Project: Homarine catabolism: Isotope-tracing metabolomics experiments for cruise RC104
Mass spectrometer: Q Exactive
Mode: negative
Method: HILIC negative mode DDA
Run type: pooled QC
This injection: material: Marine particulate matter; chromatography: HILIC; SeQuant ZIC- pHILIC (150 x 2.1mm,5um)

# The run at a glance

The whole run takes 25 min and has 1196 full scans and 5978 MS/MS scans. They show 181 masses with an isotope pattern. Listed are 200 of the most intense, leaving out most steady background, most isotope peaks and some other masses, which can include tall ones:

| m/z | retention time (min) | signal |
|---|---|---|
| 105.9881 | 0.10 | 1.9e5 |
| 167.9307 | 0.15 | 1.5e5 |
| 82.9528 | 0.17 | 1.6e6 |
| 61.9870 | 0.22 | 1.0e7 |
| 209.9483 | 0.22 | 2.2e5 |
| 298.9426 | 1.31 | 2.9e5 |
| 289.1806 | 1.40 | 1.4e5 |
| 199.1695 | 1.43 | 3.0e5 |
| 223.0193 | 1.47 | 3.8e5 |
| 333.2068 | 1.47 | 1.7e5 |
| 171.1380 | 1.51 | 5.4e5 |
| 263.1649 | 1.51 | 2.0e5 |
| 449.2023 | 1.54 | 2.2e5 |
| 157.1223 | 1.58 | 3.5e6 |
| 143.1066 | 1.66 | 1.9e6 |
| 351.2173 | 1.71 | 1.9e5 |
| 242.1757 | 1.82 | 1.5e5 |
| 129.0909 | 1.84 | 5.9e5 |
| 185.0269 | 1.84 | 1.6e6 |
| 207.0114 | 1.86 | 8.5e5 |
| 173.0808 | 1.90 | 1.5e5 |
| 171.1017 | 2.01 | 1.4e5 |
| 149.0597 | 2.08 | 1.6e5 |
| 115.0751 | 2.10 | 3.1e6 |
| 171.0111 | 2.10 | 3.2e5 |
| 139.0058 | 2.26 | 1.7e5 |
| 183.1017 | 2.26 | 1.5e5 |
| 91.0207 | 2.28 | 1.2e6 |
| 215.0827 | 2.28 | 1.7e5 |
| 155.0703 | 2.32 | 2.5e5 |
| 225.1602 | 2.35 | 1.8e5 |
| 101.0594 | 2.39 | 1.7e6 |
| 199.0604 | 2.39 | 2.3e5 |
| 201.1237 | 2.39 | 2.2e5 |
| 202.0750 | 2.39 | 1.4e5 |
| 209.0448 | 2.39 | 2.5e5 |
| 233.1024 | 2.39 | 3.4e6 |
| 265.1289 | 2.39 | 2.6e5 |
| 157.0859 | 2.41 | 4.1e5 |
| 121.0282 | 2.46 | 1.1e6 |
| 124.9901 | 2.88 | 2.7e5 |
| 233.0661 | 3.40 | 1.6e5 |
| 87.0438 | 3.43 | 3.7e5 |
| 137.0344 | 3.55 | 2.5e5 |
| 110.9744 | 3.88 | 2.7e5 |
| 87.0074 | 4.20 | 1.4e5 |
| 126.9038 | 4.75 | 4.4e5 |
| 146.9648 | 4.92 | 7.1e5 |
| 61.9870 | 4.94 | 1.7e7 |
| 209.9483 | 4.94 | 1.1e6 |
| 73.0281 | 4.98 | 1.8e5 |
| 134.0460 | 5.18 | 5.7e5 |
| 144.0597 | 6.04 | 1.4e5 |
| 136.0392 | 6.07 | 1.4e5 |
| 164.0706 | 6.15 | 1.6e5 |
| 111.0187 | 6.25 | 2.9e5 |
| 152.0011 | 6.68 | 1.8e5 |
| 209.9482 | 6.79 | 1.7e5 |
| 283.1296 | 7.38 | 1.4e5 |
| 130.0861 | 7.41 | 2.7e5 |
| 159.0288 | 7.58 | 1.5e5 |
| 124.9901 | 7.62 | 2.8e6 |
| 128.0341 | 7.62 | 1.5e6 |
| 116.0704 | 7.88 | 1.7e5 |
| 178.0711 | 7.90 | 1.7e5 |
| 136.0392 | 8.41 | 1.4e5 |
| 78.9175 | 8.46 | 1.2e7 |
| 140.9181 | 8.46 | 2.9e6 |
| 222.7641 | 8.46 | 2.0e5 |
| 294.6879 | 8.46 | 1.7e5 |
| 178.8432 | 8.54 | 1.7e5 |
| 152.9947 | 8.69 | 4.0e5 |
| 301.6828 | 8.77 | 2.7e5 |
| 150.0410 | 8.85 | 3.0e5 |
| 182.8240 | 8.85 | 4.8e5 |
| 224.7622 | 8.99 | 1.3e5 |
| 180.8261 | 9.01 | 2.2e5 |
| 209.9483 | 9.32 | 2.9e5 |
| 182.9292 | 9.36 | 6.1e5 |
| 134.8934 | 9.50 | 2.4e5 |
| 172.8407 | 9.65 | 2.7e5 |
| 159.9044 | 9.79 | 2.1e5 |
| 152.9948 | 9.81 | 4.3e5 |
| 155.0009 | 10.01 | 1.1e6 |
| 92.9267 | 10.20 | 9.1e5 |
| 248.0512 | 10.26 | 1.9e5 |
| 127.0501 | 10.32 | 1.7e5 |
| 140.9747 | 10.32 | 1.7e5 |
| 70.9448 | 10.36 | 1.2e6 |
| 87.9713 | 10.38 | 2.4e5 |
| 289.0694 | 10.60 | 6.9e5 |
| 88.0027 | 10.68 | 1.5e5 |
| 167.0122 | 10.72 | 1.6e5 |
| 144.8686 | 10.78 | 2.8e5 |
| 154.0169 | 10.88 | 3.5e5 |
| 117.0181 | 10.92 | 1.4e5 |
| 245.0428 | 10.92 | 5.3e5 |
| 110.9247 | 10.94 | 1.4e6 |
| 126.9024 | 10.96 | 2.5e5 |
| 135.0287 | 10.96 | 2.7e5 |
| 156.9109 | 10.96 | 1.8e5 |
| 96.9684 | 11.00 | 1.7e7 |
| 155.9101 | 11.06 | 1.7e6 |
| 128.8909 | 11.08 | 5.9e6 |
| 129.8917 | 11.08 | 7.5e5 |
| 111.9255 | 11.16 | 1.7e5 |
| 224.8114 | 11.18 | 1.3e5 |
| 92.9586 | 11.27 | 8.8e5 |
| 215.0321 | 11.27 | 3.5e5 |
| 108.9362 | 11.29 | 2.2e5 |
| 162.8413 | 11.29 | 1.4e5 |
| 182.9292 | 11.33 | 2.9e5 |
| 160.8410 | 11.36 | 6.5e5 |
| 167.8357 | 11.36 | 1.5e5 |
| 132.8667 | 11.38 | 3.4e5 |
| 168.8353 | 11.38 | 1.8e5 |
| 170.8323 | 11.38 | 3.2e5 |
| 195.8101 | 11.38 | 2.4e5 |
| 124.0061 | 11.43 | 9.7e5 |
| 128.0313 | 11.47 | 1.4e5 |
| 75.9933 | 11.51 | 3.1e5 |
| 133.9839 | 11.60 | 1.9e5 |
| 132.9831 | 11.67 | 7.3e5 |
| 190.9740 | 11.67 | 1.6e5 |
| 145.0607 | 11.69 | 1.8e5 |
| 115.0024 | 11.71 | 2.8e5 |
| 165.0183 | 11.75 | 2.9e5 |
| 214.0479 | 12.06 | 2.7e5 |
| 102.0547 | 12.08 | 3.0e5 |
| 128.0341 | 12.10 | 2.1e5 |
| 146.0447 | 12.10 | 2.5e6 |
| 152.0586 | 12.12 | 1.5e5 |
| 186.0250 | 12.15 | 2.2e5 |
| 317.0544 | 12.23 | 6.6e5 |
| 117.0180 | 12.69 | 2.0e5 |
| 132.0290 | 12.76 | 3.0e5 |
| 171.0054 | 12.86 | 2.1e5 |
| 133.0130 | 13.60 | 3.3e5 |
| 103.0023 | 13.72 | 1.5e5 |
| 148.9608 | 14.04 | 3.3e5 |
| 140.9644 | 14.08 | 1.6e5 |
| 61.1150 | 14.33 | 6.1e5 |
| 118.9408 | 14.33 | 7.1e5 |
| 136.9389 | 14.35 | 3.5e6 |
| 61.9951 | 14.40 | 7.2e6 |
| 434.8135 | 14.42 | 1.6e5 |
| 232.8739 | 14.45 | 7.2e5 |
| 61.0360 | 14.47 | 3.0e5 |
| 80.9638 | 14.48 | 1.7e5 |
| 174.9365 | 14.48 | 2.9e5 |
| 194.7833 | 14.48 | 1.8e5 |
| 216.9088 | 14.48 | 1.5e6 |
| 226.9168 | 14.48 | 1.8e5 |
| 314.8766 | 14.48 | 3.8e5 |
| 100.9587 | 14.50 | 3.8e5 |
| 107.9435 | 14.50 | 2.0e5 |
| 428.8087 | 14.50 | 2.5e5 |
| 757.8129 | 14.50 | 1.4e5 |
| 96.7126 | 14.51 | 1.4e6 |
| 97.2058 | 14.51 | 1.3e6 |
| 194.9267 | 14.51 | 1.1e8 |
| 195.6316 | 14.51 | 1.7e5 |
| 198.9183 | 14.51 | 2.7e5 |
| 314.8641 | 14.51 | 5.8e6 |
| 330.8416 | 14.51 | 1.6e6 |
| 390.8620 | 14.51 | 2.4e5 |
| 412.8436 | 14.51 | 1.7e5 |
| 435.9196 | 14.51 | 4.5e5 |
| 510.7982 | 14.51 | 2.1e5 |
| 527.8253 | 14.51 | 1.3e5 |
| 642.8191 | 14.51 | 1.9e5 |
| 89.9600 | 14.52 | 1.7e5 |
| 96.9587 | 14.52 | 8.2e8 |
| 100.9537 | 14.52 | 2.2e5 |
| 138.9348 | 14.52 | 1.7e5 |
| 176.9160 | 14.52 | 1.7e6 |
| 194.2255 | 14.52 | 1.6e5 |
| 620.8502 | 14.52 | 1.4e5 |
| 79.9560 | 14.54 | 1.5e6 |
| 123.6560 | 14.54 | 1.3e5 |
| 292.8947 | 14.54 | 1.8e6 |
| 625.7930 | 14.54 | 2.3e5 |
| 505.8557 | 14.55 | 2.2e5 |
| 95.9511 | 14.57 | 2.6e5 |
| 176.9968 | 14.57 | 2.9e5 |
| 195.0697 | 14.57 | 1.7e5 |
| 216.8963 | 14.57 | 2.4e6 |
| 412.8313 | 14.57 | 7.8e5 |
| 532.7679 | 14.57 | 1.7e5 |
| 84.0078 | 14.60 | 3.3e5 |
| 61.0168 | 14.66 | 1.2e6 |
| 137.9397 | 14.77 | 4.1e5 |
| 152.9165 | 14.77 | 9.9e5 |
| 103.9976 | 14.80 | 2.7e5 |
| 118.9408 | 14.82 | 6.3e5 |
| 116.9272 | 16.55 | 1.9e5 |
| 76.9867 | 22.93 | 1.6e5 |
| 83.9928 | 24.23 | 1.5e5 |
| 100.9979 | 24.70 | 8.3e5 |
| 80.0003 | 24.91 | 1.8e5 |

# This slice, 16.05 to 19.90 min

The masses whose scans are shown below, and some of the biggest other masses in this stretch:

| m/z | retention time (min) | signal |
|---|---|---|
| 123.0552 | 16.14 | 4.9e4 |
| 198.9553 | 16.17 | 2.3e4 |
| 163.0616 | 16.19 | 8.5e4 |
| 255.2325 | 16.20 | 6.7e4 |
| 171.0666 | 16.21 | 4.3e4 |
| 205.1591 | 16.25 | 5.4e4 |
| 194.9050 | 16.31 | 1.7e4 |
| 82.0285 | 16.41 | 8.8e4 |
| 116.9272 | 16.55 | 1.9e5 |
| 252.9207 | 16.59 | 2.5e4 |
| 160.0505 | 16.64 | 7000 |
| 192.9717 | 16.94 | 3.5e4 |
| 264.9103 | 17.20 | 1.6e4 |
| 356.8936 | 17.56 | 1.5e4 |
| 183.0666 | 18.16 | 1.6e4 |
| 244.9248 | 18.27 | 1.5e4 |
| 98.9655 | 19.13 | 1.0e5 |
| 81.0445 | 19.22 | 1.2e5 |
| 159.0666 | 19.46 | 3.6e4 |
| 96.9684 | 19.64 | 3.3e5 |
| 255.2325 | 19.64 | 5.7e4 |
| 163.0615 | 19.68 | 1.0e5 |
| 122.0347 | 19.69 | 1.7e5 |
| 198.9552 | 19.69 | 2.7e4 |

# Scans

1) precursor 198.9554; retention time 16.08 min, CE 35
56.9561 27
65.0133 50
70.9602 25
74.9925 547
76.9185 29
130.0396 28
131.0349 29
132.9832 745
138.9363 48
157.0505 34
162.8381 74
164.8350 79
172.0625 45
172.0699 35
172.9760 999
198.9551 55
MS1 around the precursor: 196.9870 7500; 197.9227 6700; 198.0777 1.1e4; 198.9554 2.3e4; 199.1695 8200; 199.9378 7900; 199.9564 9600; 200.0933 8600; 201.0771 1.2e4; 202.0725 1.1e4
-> Reads as inorganic or metal-containing ion. Confidence 0.80.

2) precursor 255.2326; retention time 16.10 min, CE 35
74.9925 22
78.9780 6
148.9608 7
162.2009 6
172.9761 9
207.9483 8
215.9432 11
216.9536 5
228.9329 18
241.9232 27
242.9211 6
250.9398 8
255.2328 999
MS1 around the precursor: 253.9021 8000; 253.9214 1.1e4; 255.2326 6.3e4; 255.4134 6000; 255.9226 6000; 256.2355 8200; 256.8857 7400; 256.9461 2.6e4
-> Composition C16H31O2-; not identified further.

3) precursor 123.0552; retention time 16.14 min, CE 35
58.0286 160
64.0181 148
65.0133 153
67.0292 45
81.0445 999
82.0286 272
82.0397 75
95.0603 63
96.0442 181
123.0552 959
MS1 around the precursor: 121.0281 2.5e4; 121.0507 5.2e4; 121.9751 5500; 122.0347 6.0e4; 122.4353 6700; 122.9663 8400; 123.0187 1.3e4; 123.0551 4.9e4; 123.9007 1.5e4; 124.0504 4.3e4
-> Losses from the precursor: HCN to 96.0442, C2H2O to 81.0445. No confident formula. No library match.

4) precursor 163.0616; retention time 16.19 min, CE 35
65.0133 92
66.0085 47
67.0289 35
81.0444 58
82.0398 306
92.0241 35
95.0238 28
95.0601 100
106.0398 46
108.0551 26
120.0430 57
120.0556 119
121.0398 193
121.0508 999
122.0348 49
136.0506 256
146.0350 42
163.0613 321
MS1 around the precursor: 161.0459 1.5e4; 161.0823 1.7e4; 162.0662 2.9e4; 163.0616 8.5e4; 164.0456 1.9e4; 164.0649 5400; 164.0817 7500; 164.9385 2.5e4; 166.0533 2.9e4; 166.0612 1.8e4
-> Tentative composition C7H7N4O-. Another ion of the same compound would help confirm this.

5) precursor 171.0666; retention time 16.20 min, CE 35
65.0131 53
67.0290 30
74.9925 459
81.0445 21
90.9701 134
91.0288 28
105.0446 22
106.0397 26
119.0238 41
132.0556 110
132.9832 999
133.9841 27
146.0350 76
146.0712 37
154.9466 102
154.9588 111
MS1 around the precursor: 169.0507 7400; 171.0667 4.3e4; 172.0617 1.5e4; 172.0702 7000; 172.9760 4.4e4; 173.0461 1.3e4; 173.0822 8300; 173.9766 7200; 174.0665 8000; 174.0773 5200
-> Tentative composition C9H7N4-. May be an in-source fragment. Much of the strong signal is not assigned to this ion.

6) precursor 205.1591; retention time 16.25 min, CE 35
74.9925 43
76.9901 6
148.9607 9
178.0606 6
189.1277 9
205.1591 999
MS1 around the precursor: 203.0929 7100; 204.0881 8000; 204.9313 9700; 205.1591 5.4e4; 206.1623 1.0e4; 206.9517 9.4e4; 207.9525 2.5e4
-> Tentative composition C14H21O-.

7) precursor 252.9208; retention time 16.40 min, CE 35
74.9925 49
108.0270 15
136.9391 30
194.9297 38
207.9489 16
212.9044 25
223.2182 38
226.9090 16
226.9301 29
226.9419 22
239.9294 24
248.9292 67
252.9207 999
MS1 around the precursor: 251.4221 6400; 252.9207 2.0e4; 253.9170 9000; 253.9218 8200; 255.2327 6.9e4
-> Reads as inorganic or metal-containing ion. Confidence 0.80.

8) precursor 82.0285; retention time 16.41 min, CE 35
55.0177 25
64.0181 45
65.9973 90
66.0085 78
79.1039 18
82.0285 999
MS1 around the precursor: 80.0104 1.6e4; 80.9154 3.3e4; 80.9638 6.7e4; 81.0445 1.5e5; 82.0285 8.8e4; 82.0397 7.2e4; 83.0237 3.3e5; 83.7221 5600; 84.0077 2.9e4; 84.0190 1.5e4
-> Losses from the precursor: H2O to 64.0181, HCN to 55.0177. No confident formula. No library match.

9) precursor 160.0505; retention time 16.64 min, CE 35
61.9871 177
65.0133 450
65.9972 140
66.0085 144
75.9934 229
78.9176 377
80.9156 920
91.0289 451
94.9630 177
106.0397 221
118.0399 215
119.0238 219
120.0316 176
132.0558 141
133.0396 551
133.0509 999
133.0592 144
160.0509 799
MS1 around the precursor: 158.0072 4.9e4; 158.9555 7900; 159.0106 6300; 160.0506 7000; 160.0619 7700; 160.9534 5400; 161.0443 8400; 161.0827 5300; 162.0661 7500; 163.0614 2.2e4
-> Losses from the precursor: HCN to 133.0396. No confident formula. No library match. The spectrum may be mixed.

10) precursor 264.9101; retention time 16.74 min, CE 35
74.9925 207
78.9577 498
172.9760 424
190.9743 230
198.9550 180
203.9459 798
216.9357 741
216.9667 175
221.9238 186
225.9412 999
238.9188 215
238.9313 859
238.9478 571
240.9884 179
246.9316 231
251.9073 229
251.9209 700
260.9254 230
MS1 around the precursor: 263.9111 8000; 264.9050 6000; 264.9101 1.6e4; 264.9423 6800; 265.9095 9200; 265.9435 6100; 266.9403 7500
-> Reads as inorganic or metal-containing ion. Confidence 0.80.

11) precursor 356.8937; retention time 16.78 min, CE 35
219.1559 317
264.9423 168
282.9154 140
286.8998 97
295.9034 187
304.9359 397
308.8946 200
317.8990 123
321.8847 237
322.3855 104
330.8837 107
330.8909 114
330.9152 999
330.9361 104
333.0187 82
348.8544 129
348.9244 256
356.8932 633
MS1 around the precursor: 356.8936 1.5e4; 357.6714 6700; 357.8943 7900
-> Reads as inorganic or metal-containing ion. Confidence 0.80.

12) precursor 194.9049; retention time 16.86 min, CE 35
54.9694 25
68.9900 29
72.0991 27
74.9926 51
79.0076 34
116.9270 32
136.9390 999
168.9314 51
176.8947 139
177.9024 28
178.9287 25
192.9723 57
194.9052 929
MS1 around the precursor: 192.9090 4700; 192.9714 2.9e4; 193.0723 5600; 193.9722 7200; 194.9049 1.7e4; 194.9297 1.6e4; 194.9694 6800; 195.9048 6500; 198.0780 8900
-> Reads as inorganic or metal-containing ion. Confidence 0.65. The spectrum may be mixed.

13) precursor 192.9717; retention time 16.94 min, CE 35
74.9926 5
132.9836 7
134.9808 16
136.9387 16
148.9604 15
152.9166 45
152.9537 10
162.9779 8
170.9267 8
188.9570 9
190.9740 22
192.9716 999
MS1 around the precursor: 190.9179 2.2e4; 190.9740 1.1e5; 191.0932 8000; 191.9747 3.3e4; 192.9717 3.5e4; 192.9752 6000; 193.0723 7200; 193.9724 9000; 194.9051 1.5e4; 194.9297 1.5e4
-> Reads as inorganic or metal-containing ion. Confidence 0.80.

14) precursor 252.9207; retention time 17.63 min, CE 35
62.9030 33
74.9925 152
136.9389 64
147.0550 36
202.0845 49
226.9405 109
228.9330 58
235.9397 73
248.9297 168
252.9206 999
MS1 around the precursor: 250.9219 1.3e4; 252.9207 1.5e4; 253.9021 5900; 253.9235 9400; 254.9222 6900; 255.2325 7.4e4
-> Reads as inorganic or metal-containing ion. Confidence 0.65.

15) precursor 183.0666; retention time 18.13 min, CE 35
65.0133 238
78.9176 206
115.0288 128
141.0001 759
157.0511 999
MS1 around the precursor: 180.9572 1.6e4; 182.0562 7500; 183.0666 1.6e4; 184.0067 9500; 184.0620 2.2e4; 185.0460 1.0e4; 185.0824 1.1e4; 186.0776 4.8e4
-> Tentative composition C9H11O4-. A better scan would help confirm this. Much of the strong signal is not assigned to this ion.

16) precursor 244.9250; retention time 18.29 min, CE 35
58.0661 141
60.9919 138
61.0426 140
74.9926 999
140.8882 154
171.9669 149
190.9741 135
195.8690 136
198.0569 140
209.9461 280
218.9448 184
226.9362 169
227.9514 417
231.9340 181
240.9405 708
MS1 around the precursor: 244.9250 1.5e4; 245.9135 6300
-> Reads as inorganic or metal-containing ion. Confidence 0.80.

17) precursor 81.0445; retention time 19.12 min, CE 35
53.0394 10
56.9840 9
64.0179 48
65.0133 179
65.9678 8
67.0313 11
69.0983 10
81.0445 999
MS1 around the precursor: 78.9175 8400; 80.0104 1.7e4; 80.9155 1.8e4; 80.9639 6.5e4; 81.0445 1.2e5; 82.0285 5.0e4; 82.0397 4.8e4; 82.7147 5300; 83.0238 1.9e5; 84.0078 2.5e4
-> Losses from the precursor: NH3 to 64.0179. Low-mass fragments fit 53.0394 C4H5-. No confident formula. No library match.

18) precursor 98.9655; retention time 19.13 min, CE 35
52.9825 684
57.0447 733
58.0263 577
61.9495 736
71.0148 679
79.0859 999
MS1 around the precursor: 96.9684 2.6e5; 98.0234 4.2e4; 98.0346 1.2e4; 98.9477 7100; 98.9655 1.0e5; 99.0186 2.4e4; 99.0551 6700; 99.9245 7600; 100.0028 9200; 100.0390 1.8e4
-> Reads as inorganic or metal-containing ion. A better scan would help confirm this. Confidence 0.76.

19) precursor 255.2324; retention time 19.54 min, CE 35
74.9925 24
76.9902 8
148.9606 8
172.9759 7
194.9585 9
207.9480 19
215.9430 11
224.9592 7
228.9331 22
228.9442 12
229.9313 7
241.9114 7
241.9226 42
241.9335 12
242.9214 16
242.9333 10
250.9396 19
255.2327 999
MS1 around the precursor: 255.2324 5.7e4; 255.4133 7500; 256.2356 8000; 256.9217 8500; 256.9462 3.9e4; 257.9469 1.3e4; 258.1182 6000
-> Composition C16H31O2-; not identified further.

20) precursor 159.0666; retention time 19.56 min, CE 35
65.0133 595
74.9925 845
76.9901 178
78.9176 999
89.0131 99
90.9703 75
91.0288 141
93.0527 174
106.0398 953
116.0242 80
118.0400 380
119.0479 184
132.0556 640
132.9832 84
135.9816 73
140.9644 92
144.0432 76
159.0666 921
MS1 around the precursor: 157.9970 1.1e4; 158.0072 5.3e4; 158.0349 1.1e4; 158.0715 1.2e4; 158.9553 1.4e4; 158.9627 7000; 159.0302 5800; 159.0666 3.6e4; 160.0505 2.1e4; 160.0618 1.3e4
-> Tentative composition C8H7N4-. The call may need more than this one scan.

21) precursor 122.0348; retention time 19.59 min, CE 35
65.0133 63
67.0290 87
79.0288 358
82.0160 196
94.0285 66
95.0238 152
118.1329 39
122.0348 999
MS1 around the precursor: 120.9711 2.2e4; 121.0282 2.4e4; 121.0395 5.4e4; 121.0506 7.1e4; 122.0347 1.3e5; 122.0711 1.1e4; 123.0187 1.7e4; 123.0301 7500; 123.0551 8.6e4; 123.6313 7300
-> Losses from the precursor: HCN to 95.0238, HNCO to 79.0288. No confident formula. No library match.

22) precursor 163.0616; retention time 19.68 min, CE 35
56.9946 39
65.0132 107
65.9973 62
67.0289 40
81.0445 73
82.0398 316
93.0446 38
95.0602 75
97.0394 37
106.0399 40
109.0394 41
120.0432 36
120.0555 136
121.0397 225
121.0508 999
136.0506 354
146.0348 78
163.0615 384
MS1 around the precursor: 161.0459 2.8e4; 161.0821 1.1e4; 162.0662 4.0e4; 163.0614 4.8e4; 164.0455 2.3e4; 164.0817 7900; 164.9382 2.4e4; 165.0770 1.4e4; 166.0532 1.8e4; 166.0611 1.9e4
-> Tentative composition C7H7N4O-. Another ion of the same compound would help confirm this.

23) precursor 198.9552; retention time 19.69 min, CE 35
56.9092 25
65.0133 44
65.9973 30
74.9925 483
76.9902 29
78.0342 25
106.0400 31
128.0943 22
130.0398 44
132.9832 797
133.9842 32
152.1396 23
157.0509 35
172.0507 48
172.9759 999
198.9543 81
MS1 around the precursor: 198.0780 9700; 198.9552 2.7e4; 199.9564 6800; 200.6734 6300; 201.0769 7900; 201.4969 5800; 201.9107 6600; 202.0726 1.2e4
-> Reads as inorganic or metal-containing ion. Confidence 0.80.

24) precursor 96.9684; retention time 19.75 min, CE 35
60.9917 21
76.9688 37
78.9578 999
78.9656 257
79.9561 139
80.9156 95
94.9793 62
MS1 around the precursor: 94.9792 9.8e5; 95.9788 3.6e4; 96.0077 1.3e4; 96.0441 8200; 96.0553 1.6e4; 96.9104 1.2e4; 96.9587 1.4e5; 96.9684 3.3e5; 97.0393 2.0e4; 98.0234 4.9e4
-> Reads as inorganic or metal-containing ion. Confidence 0.80.

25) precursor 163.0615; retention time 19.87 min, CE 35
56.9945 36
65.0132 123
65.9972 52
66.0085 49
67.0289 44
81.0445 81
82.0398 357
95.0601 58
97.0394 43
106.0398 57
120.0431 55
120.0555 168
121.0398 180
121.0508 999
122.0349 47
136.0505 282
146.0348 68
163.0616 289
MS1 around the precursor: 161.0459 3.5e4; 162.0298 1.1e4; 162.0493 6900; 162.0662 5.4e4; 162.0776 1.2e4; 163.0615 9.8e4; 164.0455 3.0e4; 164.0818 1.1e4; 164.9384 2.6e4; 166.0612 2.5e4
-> Tentative composition C7H7N4O-. The call may need more than this one scan.

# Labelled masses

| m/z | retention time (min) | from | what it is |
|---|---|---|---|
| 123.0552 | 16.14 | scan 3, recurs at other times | no label (perhaps background, or a peak's tail) |
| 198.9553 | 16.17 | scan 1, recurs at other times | probably an inorganic or metal-containing ion (perhaps background, or a peak's tail) |
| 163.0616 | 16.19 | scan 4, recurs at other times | tentatively C7H7N4O- (perhaps background, or a peak's tail) |
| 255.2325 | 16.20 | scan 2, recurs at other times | probably C16H31O2- (perhaps background, or a peak's tail) |
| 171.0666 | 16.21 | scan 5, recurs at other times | tentatively C9H7N4- (the spectrum may be mixed) (perhaps background, or a peak's tail) |
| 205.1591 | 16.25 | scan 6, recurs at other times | tentatively C14H21O- (perhaps background, or a peak's tail) |
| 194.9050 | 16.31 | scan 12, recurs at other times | probably an inorganic or metal-containing ion (perhaps background, or a peak's tail) |
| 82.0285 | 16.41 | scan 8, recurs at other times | no label (perhaps background, or a peak's tail) |
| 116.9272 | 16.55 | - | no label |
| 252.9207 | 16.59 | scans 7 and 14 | probably an inorganic or metal-containing ion |
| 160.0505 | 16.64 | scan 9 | no label |
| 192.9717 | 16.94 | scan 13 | probably an inorganic or metal-containing ion |
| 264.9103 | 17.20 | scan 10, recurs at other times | probably an inorganic or metal-containing ion (perhaps background, or a peak's tail) |
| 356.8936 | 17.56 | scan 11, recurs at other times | probably an inorganic or metal-containing ion (perhaps background, or a peak's tail) |
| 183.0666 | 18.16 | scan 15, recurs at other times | tentatively C9H11O4- (the spectrum may be mixed) (perhaps background, or a peak's tail) |
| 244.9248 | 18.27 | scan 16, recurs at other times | probably an inorganic or metal-containing ion (perhaps background, or a peak's tail) |
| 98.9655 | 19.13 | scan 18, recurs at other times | probably an inorganic or metal-containing ion (perhaps background, or a peak's tail) |
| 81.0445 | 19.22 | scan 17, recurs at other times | no label (perhaps background, or a peak's tail) |
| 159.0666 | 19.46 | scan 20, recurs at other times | tentatively C8H7N4- (perhaps background, or a peak's tail) |
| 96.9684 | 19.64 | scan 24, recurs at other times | probably an inorganic or metal-containing ion (perhaps background, or a peak's tail) |
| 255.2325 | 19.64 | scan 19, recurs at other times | probably C16H31O2- (perhaps background, or a peak's tail) |
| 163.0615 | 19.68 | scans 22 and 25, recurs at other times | tentatively C7H7N4O- (perhaps background, or a peak's tail) |
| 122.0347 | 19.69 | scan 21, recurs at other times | no label (perhaps background, or a peak's tail) |
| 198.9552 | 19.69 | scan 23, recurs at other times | probably an inorganic or metal-containing ion (perhaps background, or a peak's tail) |